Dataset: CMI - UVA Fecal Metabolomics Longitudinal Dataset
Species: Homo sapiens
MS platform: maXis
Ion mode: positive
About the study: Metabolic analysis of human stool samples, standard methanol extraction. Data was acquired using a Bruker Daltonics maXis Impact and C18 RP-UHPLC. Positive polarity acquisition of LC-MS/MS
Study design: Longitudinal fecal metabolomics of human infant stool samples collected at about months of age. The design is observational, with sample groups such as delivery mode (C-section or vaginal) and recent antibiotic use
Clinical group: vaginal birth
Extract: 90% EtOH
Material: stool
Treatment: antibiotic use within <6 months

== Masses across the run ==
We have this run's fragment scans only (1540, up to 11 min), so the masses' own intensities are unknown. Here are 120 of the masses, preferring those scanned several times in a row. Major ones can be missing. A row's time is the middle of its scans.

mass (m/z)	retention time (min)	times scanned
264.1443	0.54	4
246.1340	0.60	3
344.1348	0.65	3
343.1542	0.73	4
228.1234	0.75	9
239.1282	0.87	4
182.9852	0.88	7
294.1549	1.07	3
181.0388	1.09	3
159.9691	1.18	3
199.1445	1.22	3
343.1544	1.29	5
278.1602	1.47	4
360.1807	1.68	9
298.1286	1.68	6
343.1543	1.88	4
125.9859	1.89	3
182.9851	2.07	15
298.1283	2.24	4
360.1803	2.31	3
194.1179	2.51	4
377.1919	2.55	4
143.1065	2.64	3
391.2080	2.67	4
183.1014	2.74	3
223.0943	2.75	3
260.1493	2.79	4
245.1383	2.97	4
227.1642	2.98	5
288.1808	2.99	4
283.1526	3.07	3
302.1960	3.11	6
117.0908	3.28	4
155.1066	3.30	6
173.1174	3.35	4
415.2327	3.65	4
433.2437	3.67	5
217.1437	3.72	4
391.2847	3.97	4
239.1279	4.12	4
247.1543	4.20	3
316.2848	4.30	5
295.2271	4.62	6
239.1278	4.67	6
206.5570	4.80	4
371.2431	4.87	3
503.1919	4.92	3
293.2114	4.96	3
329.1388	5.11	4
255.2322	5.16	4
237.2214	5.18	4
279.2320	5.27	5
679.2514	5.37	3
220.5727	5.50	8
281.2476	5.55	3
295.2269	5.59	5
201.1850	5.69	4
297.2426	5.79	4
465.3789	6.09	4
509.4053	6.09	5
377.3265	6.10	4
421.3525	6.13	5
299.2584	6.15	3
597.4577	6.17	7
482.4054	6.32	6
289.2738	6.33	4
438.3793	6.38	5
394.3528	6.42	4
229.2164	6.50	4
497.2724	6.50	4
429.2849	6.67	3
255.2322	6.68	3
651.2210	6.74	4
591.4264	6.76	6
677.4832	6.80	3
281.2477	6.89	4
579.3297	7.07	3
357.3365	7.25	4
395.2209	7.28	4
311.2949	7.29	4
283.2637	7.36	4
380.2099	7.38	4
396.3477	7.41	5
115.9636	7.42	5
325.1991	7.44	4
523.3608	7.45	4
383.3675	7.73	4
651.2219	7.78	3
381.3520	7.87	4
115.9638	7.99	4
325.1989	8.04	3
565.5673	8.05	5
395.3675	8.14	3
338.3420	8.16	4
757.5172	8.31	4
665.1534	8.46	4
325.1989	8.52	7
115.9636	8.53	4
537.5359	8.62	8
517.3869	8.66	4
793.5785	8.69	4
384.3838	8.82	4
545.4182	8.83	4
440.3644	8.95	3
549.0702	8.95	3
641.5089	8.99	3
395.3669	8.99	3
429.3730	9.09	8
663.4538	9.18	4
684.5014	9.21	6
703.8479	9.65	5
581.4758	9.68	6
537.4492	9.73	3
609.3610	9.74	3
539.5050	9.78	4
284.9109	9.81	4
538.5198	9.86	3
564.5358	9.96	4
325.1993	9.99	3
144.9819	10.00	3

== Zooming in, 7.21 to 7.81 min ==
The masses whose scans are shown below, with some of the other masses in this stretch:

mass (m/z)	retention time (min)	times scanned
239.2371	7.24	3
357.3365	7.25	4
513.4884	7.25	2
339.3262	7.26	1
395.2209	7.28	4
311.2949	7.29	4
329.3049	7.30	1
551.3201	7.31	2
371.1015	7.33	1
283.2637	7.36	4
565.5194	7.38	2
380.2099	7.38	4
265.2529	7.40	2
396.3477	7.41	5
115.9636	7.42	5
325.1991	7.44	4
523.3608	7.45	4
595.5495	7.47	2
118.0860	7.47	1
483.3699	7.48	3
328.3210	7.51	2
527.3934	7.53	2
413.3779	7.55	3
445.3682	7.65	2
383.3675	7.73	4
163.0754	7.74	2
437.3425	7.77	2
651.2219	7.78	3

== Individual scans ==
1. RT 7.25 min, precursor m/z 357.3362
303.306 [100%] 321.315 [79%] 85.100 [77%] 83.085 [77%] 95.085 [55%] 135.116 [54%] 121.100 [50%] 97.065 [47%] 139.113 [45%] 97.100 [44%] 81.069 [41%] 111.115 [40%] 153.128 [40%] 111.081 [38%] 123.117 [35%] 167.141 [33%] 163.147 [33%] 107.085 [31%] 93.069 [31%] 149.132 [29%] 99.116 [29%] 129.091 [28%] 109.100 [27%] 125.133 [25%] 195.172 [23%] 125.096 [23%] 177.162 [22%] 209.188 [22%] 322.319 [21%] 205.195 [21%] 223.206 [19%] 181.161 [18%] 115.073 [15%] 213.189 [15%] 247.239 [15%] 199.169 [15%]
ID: C22H45O3+; most likely C22H44O3 as [M+H]+. No structure assigned. Estimated probability 0.98. Class: Fatty Acyls.
Peak formulas, by exact mass: m/z 321.315 C22H41O+ loss of 2 H2O; m/z 199.169 C12H23O2+ loss of C10H22O; m/z 163.147 C12H19+; m/z 153.128 C10H17O+; m/z 149.132 C11H17+; m/z 135.116 C10H15+; m/z 129.091 C7H13O2+; m/z 125.133 C9H17+; m/z 125.096 C8H13O+; m/z 123.117 C9H15+; m/z 121.100 C9H13+; m/z 111.081 C7H11O+; m/z 109.100 C8H13+; m/z 107.085 C8H11+; m/z 99.116 C7H15+; m/z 97.100 C7H13+; m/z 97.065 C6H9O+; m/z 95.085 C7H11+; m/z 93.069 C7H9+; m/z 83.085 C6H11+; m/z 81.069 C6H9+
Possible structures for C22H44O3 [M+H]+ (probability): 22-hydroxydocosanoate, O=C(O)CCCCCCCCCCCCCCCCCCCCCO, p=31%; 9-hydroxydocosanoic acid, CCCCCCCCCCCCCC(O)CCCCCCCC(=O)O, p=3%; none of these, p=66%

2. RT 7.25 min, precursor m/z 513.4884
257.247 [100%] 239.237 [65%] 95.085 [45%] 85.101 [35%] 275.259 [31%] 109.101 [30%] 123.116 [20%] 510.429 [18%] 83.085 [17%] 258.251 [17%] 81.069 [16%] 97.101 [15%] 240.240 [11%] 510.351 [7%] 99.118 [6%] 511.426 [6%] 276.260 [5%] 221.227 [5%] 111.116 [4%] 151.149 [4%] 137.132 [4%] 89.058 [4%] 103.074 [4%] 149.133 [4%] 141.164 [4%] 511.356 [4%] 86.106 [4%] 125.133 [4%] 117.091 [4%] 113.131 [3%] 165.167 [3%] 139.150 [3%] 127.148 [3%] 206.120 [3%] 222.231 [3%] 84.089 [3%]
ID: The ion is C32H65O4+. Estimated probability 1.00.
Peak formulas, by exact mass: m/z 257.247 C16H33O2+; m/z 239.237 C16H31O+; m/z 137.132 C10H17+; m/z 111.116 C8H15+; m/z 109.101 C8H13+; m/z 103.074 C5H11O2+; m/z 99.118 C7H15+; m/z 97.101 C7H13+; m/z 95.085 C7H11+; m/z 85.101 C6H13+; m/z 83.085 C6H11+; m/z 81.069 C6H9+

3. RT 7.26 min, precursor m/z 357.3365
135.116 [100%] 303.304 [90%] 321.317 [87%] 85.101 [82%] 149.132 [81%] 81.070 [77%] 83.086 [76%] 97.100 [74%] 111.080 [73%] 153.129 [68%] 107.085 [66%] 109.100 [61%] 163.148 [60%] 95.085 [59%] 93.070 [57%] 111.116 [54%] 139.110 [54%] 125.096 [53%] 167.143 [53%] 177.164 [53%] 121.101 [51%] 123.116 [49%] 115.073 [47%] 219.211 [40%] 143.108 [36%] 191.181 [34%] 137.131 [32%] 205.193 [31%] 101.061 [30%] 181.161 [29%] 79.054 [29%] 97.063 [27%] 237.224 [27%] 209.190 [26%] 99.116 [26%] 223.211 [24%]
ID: C22H45O3+; most likely C22H44O3 as [M+H]+. No structure assigned. Estimated probability 0.97. Class: Fatty Acyls.
Peak formulas, by exact mass: m/z 303.304 C22H39+ loss of 3 H2O; m/z 177.164 C13H21+; m/z 167.143 C11H19O+; m/z 163.148 C12H19+; m/z 149.132 C11H17+; m/z 135.116 C10H15+; m/z 125.096 C8H13O+; m/z 123.116 C9H15+; m/z 121.101 C9H13+; m/z 111.116 C8H15+; m/z 111.080 C7H11O+; m/z 109.100 C8H13+; m/z 107.085 C8H11+; m/z 99.116 C7H15+; m/z 97.100 C7H13+; m/z 95.085 C7H11+; m/z 93.070 C7H9+; m/z 85.101 C6H13+; m/z 83.086 C6H11+; m/z 81.070 C6H9+; m/z 79.054 C6H7+

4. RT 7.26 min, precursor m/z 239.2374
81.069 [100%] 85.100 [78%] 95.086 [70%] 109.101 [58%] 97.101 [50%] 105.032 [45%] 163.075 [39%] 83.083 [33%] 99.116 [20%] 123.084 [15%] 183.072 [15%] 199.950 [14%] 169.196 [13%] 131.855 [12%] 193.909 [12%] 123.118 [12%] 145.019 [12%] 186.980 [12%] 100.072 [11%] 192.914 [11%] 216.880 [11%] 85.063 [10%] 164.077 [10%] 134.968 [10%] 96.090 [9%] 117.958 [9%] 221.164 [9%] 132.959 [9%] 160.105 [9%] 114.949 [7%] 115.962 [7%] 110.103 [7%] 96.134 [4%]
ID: The ion is C16H31O+. A better scan would help confirm this.

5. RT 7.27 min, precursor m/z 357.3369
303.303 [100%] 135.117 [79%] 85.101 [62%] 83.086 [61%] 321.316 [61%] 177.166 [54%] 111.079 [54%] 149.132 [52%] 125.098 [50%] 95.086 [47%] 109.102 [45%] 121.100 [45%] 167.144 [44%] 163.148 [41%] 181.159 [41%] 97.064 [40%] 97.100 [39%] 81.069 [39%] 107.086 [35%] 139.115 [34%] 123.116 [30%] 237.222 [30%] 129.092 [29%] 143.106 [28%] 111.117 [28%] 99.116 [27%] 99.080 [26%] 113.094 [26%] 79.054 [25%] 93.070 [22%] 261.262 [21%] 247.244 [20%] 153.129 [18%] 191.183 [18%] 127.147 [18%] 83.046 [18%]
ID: C22H45O3+; most likely C22H44O3 as [M+H]+. No structure assigned. Estimated probability 0.95. Class: Fatty Acyls.
Peak formulas, by exact mass: m/z 303.303 C22H39+ loss of 3 H2O; m/z 181.159 C12H21O+; m/z 167.144 C11H19O+; m/z 163.148 C12H19+; m/z 149.132 C11H17+; m/z 143.106 C8H15O2+; m/z 135.117 C10H15+; m/z 129.092 C7H13O2+; m/z 127.147 C9H19+; m/z 123.116 C9H15+; m/z 111.117 C8H15+; m/z 111.079 C7H11O+; m/z 107.086 C8H11+; m/z 99.116 C7H15+; m/z 99.080 C6H11O+; m/z 97.100 C7H13+; m/z 97.064 C6H9O+; m/z 93.070 C7H9+; m/z 85.101 C6H13+; m/z 83.086 C6H11+; m/z 81.069 C6H9+; m/z 79.054 C6H7+
Possible structures for C22H44O3 [M+H]+ (probability): 22-hydroxydocosanoate, O=C(O)CCCCCCCCCCCCCCCCCCCCCO, p=31%; 9-hydroxydocosanoic acid, CCCCCCCCCCCCCC(O)CCCCCCCC(=O)O, p=3%; none of these, p=66%

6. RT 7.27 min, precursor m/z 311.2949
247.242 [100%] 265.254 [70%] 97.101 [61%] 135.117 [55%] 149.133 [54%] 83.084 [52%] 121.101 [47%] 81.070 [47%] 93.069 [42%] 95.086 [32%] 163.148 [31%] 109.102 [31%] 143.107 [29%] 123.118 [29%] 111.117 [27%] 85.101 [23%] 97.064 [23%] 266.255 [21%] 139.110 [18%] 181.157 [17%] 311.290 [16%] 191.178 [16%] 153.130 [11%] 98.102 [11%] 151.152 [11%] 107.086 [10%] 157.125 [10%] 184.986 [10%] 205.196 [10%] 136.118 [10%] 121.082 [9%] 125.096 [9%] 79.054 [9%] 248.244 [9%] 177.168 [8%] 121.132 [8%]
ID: C20H39O2+; most likely C20H38O2 as [M+H]+. No structure assigned. Estimated probability 0.94. Class: Fatty Acyls.
Peak formulas, by exact mass: m/z 311.290 precursor; m/z 247.242 C18H31+; m/z 163.148 C12H19+; m/z 143.107 C8H15O2+ loss of C12H24; m/z 135.117 C10H15+; m/z 125.096 C8H13O+ loss of C12H26O; m/z 121.101 C9H13+; m/z 111.117 C8H15+; m/z 109.102 C8H13+; m/z 107.086 C8H11+; m/z 97.101 C7H13+; m/z 95.086 C7H11+; m/z 85.101 C6H13+; m/z 81.070 C6H9+; m/z 79.054 C6H7+

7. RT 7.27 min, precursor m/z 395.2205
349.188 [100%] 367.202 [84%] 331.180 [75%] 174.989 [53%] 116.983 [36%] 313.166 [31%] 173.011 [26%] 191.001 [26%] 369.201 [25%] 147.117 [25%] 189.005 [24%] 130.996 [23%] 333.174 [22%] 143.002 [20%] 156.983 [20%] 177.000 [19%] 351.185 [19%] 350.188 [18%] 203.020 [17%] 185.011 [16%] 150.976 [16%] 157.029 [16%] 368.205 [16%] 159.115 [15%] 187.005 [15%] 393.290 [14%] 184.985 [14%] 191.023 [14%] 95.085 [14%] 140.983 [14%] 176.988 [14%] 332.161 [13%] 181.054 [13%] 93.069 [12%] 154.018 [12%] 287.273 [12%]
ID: Fragments with one fitting formula: 147.117 C11H15+, 95.085 C7H11+. No formula scored well. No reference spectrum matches.

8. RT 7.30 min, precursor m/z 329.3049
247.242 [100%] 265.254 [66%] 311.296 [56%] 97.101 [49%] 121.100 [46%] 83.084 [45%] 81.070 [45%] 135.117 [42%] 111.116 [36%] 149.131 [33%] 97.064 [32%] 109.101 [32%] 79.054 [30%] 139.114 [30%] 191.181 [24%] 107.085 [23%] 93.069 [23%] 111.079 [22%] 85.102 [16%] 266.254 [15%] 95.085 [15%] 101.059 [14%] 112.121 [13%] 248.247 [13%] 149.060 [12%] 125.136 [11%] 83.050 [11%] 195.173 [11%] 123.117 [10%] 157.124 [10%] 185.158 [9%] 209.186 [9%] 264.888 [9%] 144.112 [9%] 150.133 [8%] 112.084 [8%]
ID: C20H41O3+; most likely C20H40O3 as [M+H]+. No structure assigned. Estimated probability 0.95. Class: Fatty Acyls.
Peak formulas, by exact mass: m/z 247.242 C18H31+; m/z 149.131 C11H17+; m/z 135.117 C10H15+; m/z 123.117 C9H15+; m/z 121.100 C9H13+; m/z 111.116 C8H15+; m/z 109.101 C8H13+; m/z 107.085 C8H11+; m/z 101.059 C5H9O2+; m/z 97.101 C7H13+; m/z 97.064 C6H9O+; m/z 95.085 C7H11+; m/z 93.069 C7H9+; m/z 85.102 C6H13+; m/z 83.084 C6H11+; m/z 83.050 C5H7O+; m/z 81.070 C6H9+; m/z 79.054 C6H7+
Possible structures for C20H40O3 [M+H]+ (probability): ethyl 12-hydroxyoctadecanoate, CCCCCCC(O)CCCCCCCCCCC(=O)OCC, p=6%; ethyl 10-hydroxyoctadecanoate, CCCCCCCCC(O)CCCCCCCCC(=O)OCC, p=6%; ethyl 9-hydroxyoctadecanoate, CCCCCCCCCC(O)CCCCCCCC(=O)OCC, p=4%; ethyl 7-hydroxyoctadecanoate, CCCCCCCCCCCC(O)CCCCCC(=O)OCC, p=3%; none of these, p=81%

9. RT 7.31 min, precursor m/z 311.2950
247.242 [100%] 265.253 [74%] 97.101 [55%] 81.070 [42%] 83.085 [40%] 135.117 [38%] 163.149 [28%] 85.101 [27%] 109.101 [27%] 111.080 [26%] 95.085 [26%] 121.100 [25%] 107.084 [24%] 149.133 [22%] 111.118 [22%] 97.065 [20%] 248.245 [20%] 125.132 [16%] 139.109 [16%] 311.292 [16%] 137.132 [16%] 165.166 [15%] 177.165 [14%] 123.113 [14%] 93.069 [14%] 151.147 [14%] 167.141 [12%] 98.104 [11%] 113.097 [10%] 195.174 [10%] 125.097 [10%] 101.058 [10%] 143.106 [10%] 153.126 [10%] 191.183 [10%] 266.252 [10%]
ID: Comes out with scan 8, and together they fit one molecule, C20H40O3, as [M+H]+ there and [M+H-H2O]+ here. The ion is then C20H39O2+.
Peak formulas, by exact mass: m/z 311.292 precursor; m/z 247.242 C18H31+; m/z 195.174 C13H23O+ loss of C7H16O; m/z 163.149 C12H19+; m/z 153.126 C10H17O+ loss of C10H22O; m/z 151.147 C11H19+ loss of C9H20O2; m/z 149.133 C11H17+; m/z 143.106 C8H15O2+ loss of C12H24; m/z 137.132 C10H17+ loss of C10H22O2; m/z 135.117 C10H15+; m/z 125.132 C9H17+ loss of C11H22O2; m/z 125.097 C8H13O+ loss of C12H26O; m/z 121.100 C9H13+; m/z 111.118 C8H15+; m/z 111.080 C7H11O+; m/z 109.101 C8H13+; m/z 97.101 C7H13+; m/z 97.065 C6H9O+; m/z 95.085 C7H11+; m/z 93.069 C7H9+; m/z 85.101 C6H13+; m/z 83.085 C6H11+; m/z 81.070 C6H9+

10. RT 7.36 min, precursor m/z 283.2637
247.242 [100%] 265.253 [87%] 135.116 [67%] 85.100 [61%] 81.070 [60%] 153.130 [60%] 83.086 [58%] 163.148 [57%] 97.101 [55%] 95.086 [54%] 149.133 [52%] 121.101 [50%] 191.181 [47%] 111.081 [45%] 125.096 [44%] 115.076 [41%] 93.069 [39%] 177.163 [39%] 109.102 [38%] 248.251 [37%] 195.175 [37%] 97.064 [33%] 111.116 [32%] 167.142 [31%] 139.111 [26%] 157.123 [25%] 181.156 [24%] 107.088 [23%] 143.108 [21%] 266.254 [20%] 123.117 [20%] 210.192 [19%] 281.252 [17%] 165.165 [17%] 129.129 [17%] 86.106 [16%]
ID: The ion is C18H35O2+. Estimated probability 1.00.
Peak formulas, by exact mass: m/z 265.253 C18H33O+ loss of H2O; m/z 247.242 C18H31+ loss of 2 H2O; m/z 195.175 C13H23O+ loss of C5H12O; m/z 149.133 C11H17+; m/z 139.111 C9H15O+ loss of C9H20O; m/z 135.116 C10H15+; m/z 125.096 C8H13O+ loss of C10H22O; m/z 123.117 C9H15+ loss of C9H20O2; m/z 121.101 C9H13+; m/z 115.076 C6H11O2+ loss of C12H24; m/z 111.116 C8H15+ loss of C10H20O2; m/z 109.102 C8H13+ loss of C10H22O2; m/z 97.101 C7H13+ loss of C11H22O2; m/z 97.064 C6H9O+ loss of C12H26O; m/z 95.086 C7H11+ loss of C11H24O2; m/z 93.069 C7H9+; m/z 85.100 C6H13+ loss of C12H22O2; m/z 83.086 C6H11+; m/z 81.070 C6H9+

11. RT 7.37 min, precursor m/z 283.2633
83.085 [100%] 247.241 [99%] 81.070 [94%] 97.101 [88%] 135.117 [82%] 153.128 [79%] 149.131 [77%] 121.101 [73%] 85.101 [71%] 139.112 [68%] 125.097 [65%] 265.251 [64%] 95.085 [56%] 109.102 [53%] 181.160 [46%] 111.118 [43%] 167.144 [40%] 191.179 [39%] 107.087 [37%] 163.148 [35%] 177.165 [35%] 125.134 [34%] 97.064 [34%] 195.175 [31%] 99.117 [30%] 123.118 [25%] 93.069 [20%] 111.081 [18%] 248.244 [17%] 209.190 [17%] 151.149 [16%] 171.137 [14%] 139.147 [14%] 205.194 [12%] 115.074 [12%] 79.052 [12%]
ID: The ion is C18H35O2+. Estimated probability 1.00.
Peak formulas, by exact mass: m/z 247.241 C18H31+ loss of 2 H2O; m/z 209.190 C14H25O+ loss of C4H10O; m/z 195.175 C13H23O+ loss of C5H12O; m/z 171.137 C10H19O2+ loss of C8H16; m/z 151.149 C11H19+ loss of C7H16O2; m/z 149.131 C11H17+; m/z 139.112 C9H15O+ loss of C9H20O; m/z 135.117 C10H15+; m/z 125.097 C8H13O+ loss of C10H22O; m/z 121.101 C9H13+; m/z 111.118 C8H15+ loss of C10H20O2; m/z 111.081 C7H11O+ loss of C11H24O; m/z 109.102 C8H13+ loss of C10H22O2; m/z 99.117 C7H15+ loss of C11H20O2; m/z 97.101 C7H13+ loss of C11H22O2; m/z 97.064 C6H9O+ loss of C12H26O; m/z 95.085 C7H11+ loss of C11H24O2; m/z 93.069 C7H9+; m/z 85.101 C6H13+ loss of C12H22O2; m/z 83.085 C6H11+; m/z 81.070 C6H9+

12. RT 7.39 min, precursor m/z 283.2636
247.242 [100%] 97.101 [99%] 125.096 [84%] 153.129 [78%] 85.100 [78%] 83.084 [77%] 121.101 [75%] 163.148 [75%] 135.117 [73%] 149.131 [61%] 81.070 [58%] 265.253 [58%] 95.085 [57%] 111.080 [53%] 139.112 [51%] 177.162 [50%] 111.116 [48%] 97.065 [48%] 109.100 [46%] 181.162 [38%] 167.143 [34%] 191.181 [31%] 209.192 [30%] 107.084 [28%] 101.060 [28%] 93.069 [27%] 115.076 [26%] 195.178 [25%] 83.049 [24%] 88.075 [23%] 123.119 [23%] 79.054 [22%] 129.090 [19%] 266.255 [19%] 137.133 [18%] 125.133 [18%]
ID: The ion is C18H35O2+. Estimated probability 1.00.
Peak formulas, by exact mass: m/z 265.253 C18H33O+ loss of H2O; m/z 247.242 C18H31+ loss of 2 H2O; m/z 167.143 C11H19O+ loss of C7H16O; m/z 149.131 C11H17+; m/z 139.112 C9H15O+ loss of C9H20O; m/z 135.117 C10H15+; m/z 129.090 C7H13O2+ loss of C11H22; m/z 125.133 C9H17+ loss of C9H18O2; m/z 125.096 C8H13O+ loss of C10H22O; m/z 121.101 C9H13+; m/z 111.116 C8H15+ loss of C10H20O2; m/z 111.080 C7H11O+ loss of C11H24O; m/z 109.100 C8H13+ loss of C10H22O2; m/z 101.060 C5H9O2+ loss of C13H26; m/z 97.101 C7H13+ loss of C11H22O2; m/z 97.065 C6H9O+ loss of C12H26O; m/z 95.085 C7H11+ loss of C11H24O2; m/z 93.069 C7H9+; m/z 85.100 C6H13+ loss of C12H22O2; m/z 83.049 C5H7O+; m/z 81.070 C6H9+; m/z 79.054 C6H7+

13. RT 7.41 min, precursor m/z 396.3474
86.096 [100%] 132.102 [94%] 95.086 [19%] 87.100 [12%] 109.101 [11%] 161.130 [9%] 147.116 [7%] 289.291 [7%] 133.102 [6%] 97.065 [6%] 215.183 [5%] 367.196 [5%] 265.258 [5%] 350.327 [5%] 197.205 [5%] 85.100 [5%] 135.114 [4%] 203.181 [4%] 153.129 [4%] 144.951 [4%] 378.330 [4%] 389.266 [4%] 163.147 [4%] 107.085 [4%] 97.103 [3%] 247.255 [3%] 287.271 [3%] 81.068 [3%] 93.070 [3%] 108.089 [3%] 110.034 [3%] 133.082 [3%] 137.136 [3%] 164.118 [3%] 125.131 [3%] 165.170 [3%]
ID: Likely the lipid FA 18:1 amide of leucine (C24H45NO3, [M+H]+). Estimated probability 0.74.
Peak formulas, by exact mass: m/z 147.116 C11H15+; m/z 132.102 C6H14NO2+; m/z 109.101 C8H13+; m/z 97.065 C6H9O+; m/z 95.086 C7H11+; m/z 86.096 C5H12N+; m/z 85.100 C6H13+

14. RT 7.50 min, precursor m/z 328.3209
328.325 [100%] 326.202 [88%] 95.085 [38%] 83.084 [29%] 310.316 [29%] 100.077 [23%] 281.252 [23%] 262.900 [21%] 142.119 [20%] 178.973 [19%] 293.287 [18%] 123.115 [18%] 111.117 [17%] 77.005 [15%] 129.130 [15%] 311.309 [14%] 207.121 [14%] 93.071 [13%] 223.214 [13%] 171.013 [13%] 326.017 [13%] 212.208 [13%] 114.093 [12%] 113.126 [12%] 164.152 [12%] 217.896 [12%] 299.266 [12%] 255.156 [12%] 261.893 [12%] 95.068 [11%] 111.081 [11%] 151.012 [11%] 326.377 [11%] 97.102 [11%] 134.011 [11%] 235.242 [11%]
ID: Fragments with one fitting formula: 111.117 C8H15+, 111.081 C7H11O+. No formula scored well. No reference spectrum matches.

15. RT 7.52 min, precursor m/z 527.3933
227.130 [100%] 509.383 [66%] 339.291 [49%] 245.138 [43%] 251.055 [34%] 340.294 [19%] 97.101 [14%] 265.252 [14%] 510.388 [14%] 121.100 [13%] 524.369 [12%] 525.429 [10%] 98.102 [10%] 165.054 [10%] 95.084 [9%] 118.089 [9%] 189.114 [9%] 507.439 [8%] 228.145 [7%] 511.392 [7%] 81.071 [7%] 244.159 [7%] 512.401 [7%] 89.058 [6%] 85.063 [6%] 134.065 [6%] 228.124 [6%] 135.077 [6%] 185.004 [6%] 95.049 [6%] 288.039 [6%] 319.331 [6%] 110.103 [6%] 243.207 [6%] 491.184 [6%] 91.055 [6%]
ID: The ion is C30H55O7+. A better scan would help confirm this.

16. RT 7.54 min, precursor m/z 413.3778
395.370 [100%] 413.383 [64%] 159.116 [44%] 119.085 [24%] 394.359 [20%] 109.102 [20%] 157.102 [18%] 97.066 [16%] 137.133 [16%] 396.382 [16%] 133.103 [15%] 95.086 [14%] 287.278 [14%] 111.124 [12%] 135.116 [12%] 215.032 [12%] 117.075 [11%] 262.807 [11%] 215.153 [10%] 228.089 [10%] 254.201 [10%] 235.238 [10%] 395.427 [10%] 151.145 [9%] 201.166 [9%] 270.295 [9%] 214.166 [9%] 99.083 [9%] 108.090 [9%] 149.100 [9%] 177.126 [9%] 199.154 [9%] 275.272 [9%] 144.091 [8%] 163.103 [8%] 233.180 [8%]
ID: Fragments with one fitting formula: 159.116 C12H15+, 135.116 C10H15+, 119.085 C9H11+. No formula scored well. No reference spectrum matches.

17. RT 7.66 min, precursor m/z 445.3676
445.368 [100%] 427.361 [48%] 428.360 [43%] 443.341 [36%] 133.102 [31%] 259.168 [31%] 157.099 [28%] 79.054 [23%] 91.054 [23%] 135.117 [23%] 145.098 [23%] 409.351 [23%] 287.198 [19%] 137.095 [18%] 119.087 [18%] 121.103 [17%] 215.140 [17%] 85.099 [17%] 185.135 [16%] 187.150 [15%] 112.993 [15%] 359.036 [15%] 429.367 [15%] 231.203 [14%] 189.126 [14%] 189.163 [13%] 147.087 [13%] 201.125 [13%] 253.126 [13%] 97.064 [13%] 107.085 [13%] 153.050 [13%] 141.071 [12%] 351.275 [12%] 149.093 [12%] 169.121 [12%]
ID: Best ion formula, uncertain: C29H49O3+.

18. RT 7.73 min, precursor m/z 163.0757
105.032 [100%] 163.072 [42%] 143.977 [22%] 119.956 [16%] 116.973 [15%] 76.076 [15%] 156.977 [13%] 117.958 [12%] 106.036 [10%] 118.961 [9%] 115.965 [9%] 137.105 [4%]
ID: Best ion formula, uncertain: C10H11O2+. A better scan would help confirm this.

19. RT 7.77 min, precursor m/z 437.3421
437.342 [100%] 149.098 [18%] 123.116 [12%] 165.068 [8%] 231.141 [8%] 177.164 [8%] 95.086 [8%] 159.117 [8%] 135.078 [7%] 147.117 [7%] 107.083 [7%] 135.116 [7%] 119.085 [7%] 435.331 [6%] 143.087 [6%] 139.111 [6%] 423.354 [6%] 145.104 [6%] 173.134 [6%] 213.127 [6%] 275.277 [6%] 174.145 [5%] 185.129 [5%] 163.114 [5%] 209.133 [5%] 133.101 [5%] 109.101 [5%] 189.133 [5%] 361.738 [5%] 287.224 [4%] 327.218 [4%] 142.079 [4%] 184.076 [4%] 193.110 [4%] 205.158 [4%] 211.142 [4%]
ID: The ion is C30H45O2+. A better scan would help confirm this.

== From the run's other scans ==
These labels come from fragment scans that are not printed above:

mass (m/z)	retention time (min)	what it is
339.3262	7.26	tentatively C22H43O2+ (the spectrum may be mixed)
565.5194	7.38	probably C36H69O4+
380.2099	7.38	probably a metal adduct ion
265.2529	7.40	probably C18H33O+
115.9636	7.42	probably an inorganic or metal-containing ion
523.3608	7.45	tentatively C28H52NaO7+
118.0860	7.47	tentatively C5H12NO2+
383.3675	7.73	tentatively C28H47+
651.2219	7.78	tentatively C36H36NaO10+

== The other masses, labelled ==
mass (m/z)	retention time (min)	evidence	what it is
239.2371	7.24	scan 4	probably C16H31O+
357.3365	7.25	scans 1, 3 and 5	probably C22H44O3 [M+H]+
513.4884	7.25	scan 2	C32H65O4+
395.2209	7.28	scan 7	unknown
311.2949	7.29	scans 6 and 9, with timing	probably [M+H-H2O]+ of the molecule that gives 329.3049 (C20H40O3)
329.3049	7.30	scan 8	probably C20H40O3 [M+H]+
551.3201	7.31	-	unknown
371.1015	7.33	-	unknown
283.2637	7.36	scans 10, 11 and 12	C18H35O2+
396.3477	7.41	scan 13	likely FA 18:1 amide of leucine, C24H45NO3 [M+H]+
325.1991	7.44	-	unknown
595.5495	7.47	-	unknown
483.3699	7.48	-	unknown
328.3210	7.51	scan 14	unknown
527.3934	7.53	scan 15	probably C30H55O7+
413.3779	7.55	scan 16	unknown
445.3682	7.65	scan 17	tentatively C29H49O3+
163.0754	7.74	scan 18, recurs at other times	tentatively C10H11O2+ (perhaps background, or a peak's tail)
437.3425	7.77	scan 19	probably C30H45O2+

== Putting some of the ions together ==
- At 7.30 min, 2 masses probably come from one molecule, C20H40O3: 329.3049 [M+H]+ and 311.2949 [M+H-H2O]+.